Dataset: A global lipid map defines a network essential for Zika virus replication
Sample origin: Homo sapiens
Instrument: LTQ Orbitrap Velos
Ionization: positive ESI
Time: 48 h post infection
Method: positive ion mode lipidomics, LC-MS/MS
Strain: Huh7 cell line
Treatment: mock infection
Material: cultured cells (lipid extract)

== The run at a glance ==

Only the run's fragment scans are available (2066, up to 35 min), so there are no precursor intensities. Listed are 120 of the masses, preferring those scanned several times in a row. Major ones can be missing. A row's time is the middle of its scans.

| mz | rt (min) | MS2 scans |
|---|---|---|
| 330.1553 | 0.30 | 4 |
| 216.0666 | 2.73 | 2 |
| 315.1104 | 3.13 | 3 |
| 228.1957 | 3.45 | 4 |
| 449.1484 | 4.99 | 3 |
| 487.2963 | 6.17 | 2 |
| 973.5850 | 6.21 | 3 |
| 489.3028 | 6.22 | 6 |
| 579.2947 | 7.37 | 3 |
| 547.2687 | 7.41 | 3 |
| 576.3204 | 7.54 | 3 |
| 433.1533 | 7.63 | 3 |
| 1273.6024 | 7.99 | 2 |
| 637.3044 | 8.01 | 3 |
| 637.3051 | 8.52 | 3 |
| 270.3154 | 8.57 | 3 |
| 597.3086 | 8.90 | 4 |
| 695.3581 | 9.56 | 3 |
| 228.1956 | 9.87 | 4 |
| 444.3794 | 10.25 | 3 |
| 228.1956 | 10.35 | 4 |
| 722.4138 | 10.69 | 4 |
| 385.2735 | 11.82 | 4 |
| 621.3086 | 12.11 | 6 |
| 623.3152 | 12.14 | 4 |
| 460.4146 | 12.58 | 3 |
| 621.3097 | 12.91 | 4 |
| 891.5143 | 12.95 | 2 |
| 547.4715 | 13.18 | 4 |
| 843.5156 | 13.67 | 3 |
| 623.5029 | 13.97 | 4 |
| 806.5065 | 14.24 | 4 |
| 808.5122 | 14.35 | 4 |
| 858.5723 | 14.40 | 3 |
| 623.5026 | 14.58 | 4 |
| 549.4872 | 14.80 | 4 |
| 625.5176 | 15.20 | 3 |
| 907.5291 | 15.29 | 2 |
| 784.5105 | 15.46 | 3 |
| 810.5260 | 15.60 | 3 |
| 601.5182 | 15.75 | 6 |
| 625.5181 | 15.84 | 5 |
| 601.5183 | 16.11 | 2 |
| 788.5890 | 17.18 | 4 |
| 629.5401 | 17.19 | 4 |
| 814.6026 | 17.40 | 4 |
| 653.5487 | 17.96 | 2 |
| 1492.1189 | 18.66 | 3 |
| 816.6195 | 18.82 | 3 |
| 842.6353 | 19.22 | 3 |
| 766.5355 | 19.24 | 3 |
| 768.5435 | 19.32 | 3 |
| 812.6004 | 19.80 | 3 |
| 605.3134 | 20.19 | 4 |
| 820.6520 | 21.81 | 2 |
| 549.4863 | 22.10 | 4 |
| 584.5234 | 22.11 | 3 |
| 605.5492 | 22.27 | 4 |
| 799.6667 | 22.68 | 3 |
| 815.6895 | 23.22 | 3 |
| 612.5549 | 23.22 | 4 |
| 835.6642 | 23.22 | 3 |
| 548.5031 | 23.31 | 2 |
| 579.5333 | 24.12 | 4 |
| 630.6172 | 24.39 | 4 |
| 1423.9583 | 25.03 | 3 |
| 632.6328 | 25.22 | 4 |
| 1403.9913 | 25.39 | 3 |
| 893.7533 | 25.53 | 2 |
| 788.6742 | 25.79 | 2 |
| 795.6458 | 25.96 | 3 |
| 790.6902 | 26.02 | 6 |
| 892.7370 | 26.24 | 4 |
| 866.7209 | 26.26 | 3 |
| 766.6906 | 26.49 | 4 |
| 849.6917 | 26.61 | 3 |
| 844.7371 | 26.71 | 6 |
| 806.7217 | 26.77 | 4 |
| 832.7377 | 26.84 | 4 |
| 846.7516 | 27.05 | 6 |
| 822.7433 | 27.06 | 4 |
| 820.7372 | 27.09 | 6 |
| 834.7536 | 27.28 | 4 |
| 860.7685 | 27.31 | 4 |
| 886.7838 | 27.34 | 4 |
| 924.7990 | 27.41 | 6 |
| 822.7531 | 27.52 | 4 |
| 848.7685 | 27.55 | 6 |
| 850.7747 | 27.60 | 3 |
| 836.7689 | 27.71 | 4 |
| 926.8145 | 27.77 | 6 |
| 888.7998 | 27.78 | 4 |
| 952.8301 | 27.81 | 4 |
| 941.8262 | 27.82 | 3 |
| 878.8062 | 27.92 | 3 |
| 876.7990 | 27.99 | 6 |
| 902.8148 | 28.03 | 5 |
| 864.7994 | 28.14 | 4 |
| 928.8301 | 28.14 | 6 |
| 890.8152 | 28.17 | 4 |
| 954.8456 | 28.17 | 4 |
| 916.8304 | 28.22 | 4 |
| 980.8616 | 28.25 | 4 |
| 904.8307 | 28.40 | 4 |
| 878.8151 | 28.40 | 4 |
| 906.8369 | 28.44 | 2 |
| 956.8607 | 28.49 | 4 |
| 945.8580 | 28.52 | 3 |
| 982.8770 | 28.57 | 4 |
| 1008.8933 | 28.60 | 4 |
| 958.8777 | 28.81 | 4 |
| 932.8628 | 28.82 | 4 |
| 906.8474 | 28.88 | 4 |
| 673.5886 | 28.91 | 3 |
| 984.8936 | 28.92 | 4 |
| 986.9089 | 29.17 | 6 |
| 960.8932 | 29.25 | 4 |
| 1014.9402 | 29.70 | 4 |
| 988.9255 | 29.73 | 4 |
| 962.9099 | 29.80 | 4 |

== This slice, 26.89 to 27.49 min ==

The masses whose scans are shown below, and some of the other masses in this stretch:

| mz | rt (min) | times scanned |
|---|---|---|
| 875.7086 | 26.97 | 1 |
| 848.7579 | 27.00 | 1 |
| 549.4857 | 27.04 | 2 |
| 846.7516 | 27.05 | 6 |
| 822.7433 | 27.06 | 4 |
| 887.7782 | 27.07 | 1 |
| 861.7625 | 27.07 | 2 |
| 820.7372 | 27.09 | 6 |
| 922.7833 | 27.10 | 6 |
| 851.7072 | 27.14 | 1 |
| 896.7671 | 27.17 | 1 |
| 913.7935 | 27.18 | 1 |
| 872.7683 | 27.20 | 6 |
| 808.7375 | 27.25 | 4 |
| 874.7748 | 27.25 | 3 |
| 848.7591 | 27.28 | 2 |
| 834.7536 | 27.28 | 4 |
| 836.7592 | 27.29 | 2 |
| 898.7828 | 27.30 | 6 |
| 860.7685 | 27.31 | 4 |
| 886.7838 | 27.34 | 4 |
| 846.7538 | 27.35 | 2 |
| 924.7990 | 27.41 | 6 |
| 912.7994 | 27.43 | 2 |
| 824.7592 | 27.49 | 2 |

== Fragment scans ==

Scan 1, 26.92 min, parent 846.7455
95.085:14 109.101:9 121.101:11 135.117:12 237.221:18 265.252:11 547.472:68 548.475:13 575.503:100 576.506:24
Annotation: Fragments with one fitting formula: 135.117 C10H15+, 121.101 C9H13+, 109.101 C8H13+, 95.085 C7H11+.

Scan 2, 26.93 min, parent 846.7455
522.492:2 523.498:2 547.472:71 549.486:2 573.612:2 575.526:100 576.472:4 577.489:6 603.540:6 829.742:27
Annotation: Ion formula probably C53H98NO6+.

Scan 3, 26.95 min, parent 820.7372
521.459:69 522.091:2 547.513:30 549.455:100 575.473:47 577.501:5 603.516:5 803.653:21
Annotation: Ion formula probably C51H98NO6+.

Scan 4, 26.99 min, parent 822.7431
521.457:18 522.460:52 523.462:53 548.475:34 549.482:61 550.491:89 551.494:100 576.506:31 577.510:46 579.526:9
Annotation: Ion formula probably C51H98NO6+. The selected precursor is its M+2 isotope peak.

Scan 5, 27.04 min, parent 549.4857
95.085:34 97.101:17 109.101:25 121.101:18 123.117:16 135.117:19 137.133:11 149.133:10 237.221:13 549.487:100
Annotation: The ion is C35H65O4+. (p = 0.99). Class: Glycerolipids.
Fragment ions:
  95.085 C7H11+
  97.101 C7H13+
  109.101 C8H13+
  121.101 C9H13+
  123.117 C9H15+
  135.117 C10H15+
  137.133 C10H17+
  149.133 C11H17+
  237.221 C16H29O+
  549.487 C35H65O4+ precursor

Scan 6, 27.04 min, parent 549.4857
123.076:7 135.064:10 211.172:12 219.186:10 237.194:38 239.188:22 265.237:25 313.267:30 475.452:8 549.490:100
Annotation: The ion is C35H65O4+. A better scan would help confirm this. Much of the strong signal is not assigned to this ion.

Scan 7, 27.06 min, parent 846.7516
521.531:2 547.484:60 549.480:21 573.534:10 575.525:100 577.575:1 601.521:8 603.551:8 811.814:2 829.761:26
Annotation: Ion formula probably C53H100NO6+.
Fragment ions:
  575.525 C34H71O6+
  601.521 C39H69O4+

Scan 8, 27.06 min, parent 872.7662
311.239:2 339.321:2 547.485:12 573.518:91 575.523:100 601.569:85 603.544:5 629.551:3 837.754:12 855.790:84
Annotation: Ion formula probably C55H102NO6+. A better scan would help confirm this.

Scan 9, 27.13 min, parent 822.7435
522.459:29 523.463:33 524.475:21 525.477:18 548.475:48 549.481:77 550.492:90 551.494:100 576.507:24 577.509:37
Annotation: Ion formula probably C51H98NO6+. The selected precursor is its M+2 isotope peak.

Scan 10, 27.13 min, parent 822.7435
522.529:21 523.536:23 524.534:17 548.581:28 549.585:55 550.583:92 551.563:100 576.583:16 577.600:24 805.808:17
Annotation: Ion formula probably C51H98NO6+. The selected precursor is its M+2 isotope peak.

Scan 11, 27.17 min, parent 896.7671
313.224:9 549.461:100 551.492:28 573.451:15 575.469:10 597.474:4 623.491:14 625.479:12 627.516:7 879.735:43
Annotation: The ion is C57H102NO6+.

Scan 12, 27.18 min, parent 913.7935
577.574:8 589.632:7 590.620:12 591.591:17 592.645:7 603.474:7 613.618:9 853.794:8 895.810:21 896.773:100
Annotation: The ion is C57H105N2O6+. This ion alone may not settle the call. (p = 0.98).
Fragment ions:
  603.474 C36H63N2O5+
  896.773 C57H102NO6+ (loss of NH3)

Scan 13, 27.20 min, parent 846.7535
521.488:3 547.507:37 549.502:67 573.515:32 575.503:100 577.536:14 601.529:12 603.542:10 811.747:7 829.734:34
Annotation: Ion C53H100NO6+, likely [M+NH4]+ of C53H96O6; structure open. (p = 0.95). Class: Glycerolipids.
Fragment ions:
  547.507 C36H67O3+
  575.503 C37H67O4+

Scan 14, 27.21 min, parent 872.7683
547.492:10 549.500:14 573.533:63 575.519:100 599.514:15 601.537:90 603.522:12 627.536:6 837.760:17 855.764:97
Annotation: Ion formula probably C55H102NO6+.

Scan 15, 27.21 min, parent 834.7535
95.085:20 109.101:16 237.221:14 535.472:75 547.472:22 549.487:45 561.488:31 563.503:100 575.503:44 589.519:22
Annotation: [M+NH4]+ of TG 49:2, C52H96O6 (rule-based lipid annotation).
Fragment ions:
  95.085 C7H11+
  109.101 C8H13+
  237.221 C16H29O+
  535.472 C34H63O4+
  547.472 C35H63O4+
  549.487 C35H65O4+
  561.488 C36H65O4+
  563.503 C36H67O4+
  575.503 C37H67O4+
  589.519 C38H69O4+

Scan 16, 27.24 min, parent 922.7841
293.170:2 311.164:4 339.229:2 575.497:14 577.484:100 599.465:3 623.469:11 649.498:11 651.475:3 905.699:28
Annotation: Ion formula probably C59H104NO6+. (p = 0.80).
Fragment ions:
  623.469 C40H63O5+

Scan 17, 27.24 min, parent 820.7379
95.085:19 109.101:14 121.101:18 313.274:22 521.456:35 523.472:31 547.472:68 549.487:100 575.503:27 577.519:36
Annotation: triacylglycerol; TG 48:2; C51H94O6; [M+NH4]+. Sum composition; the individual chains are not resolved.
Fragment ions:
  95.085 C7H11+
  109.101 C8H13+
  121.101 C9H13+
  313.274 C19H37O3+
  521.456 C33H61O4+
  523.472 C33H63O4+
  547.472 C35H63O4+
  549.487 C35H65O4+
  575.503 C37H67O4+
  577.519 C37H69O4+

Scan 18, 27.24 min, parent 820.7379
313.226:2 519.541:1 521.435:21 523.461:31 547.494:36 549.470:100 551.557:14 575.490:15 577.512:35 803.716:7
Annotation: Ion formula probably C51H98NO6+.

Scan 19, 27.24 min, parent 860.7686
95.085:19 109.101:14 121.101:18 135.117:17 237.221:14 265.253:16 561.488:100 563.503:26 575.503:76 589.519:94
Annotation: Level 3: TG 51:3 | C54H98O6 | [M+NH4]+.
Fragment ions:
  95.085 C7H11+
  109.101 C8H13+
  121.101 C9H13+
  135.117 C10H15+
  237.221 C16H29O+
  265.253 C18H33O+
  561.488 C36H65O4+
  563.503 C36H67O4+
  575.503 C37H67O4+
  589.519 C38H69O4+

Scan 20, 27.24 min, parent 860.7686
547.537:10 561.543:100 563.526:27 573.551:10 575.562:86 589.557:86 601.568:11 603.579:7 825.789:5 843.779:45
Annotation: The ion is C54H102NO6+. (p = 0.95). Class: Glycerolipids. A better scan would help confirm this.
Fragment ions:
  589.557 C39H73O3+

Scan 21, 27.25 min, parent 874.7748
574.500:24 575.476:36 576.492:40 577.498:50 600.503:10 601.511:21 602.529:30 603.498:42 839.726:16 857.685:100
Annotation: The ion is C55H102NO6+. The selected precursor is its M+2 isotope peak.

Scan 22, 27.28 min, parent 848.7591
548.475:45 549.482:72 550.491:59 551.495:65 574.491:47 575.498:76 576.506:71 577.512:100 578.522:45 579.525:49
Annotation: The ion is C53H100NO6+. The selected precursor is its M+2 isotope peak.

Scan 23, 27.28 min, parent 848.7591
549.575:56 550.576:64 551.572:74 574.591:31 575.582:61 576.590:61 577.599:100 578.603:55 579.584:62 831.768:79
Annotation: Ion formula probably C53H100NO6+. The selected precursor is its M+2 isotope peak.

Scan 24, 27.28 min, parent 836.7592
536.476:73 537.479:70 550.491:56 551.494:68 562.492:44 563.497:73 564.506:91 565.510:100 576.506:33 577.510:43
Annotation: Ion formula probably C52H100NO6+. The selected precursor is its M+2 isotope peak.

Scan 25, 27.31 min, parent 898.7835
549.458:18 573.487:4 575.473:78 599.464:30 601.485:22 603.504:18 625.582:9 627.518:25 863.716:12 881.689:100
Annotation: Ion formula probably C57H104NO6+.

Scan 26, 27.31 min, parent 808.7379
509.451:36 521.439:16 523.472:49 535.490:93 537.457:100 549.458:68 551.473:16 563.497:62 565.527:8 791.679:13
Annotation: The ion is C50H98NO6+. Much of the strong signal is not assigned to this ion.

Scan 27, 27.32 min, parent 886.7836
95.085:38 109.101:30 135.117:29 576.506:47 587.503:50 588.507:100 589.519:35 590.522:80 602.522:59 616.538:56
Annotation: Lipid: TG 53:4 (C56H100O6, [M+NH4]+). Only the total of carbons and double bonds is known.
Fragment ions:
  95.085 C7H11+
  109.101 C8H13+
  135.117 C10H15+
  587.503 C38H67O4+
  589.519 C38H69O4+

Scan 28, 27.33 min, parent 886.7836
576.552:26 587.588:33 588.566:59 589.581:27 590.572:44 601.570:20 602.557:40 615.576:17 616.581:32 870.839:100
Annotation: Ion formula probably C56H104NO6+.

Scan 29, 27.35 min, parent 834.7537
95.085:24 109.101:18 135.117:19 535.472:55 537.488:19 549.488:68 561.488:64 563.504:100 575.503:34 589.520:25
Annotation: [M+NH4]+ of TG 49:2, C52H96O6 (rule-based lipid annotation). Only the total of carbons and double bonds is known.
Fragment ions:
  95.085 C7H11+
  109.101 C8H13+
  135.117 C10H15+
  535.472 C34H63O4+
  537.488 C34H65O4+
  549.488 C35H65O4+
  561.488 C36H65O4+
  563.504 C36H67O4+
  575.503 C37H67O4+
  589.520 C38H69O4+

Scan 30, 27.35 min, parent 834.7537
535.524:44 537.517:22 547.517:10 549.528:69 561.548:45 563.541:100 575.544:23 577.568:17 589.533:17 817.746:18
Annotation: Ion formula probably C52H100NO6+.

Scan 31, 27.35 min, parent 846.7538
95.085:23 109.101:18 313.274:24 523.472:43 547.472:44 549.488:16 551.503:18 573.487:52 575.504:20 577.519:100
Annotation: Level 3: TG 50:3 | C53H96O6 | [M+NH4]+.
Fragment ions:
  95.085 C7H11+
  109.101 C8H13+
  313.274 C19H37O3+
  523.472 C33H63O4+
  547.472 C35H63O4+
  549.488 C35H65O4+
  551.503 C35H67O4+
  573.487 C37H65O4+
  575.504 C37H67O4+
  577.519 C37H69O4+

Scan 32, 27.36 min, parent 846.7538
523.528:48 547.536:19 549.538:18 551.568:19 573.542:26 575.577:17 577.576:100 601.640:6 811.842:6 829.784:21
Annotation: The ion is C53H100NO6+. A better scan would help confirm this.

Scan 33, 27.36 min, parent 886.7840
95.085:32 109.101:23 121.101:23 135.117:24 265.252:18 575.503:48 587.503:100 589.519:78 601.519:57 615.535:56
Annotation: triacylglycerol; TG 53:4; C56H100O6; [M+NH4]+.
Fragment ions:
  95.085 C7H11+
  109.101 C8H13+
  121.101 C9H13+
  135.117 C10H15+
  265.252 C18H33O+
  575.503 C37H67O4+
  587.503 C38H67O4+
  589.519 C38H69O4+
  601.519 C39H69O4+
  615.535 C40H71O4+

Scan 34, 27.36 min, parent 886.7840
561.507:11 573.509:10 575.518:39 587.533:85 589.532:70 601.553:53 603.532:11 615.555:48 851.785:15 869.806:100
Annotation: Ion formula probably C56H104NO6+.

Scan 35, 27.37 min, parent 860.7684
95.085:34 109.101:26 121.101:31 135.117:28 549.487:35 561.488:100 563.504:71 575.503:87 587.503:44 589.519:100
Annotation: Lipid: TG 51:3 (C54H98O6, [M+NH4]+).
Fragment ions:
  95.085 C7H11+
  109.101 C8H13+
  121.101 C9H13+
  135.117 C10H15+
  549.487 C35H65O4+
  561.488 C36H65O4+
  563.504 C36H67O4+
  575.503 C37H67O4+
  587.503 C38H67O4+
  589.519 C38H69O4+

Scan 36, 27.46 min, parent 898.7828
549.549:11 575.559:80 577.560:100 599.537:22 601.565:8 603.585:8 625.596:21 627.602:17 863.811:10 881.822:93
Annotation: Ion formula probably C57H104NO6+.

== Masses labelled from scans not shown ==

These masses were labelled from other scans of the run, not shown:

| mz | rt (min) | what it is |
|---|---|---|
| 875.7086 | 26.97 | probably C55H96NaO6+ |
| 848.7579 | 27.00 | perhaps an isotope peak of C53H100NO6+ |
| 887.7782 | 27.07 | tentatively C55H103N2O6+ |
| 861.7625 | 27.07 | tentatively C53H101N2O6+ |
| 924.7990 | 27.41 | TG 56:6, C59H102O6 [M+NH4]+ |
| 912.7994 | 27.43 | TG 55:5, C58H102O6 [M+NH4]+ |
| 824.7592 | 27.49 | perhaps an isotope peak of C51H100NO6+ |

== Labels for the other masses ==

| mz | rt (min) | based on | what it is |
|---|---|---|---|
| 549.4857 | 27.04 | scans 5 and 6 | C35H65O4+ |
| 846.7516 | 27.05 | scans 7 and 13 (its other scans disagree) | probably C53H96O6 [M+NH4]+ |
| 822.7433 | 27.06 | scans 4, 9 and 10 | perhaps an isotope peak of C51H98NO6+ |
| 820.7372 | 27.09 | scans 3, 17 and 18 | TG 48:2, C51H94O6 [M+NH4]+ |
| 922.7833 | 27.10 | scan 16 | tentatively C59H104NO6+ |
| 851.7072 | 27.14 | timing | probably [M+Na]+ of the molecule that gives 846.7516 (C53H96O6) |
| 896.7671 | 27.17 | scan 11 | probably C57H102NO6+ |
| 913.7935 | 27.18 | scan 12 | probably C57H105N2O6+ |
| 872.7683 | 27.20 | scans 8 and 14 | tentatively C55H102NO6+ |
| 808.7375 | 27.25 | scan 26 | probably C50H98NO6+ (the spectrum may be mixed) |
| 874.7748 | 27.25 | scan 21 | perhaps an isotope peak of C55H102NO6+ |
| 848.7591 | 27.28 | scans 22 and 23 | perhaps an isotope peak of C53H100NO6+ |
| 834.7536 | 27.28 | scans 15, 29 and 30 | TG 49:2, C52H96O6 [M+NH4]+ |
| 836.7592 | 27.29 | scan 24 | perhaps an isotope peak of C52H100NO6+ |
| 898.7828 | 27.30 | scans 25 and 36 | tentatively C57H104NO6+ |
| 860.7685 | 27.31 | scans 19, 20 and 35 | TG 51:3, C54H98O6 [M+NH4]+ |
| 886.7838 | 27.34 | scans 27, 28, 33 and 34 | TG 53:4, C56H100O6 [M+NH4]+ |
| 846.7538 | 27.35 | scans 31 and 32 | TG 50:3, C53H96O6 [M+NH4]+ |

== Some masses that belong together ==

- At 27.05 min, 2 masses probably come from one molecule, C53H96O6: 846.7516 [M+NH4]+ and 851.7072 [M+Na]+.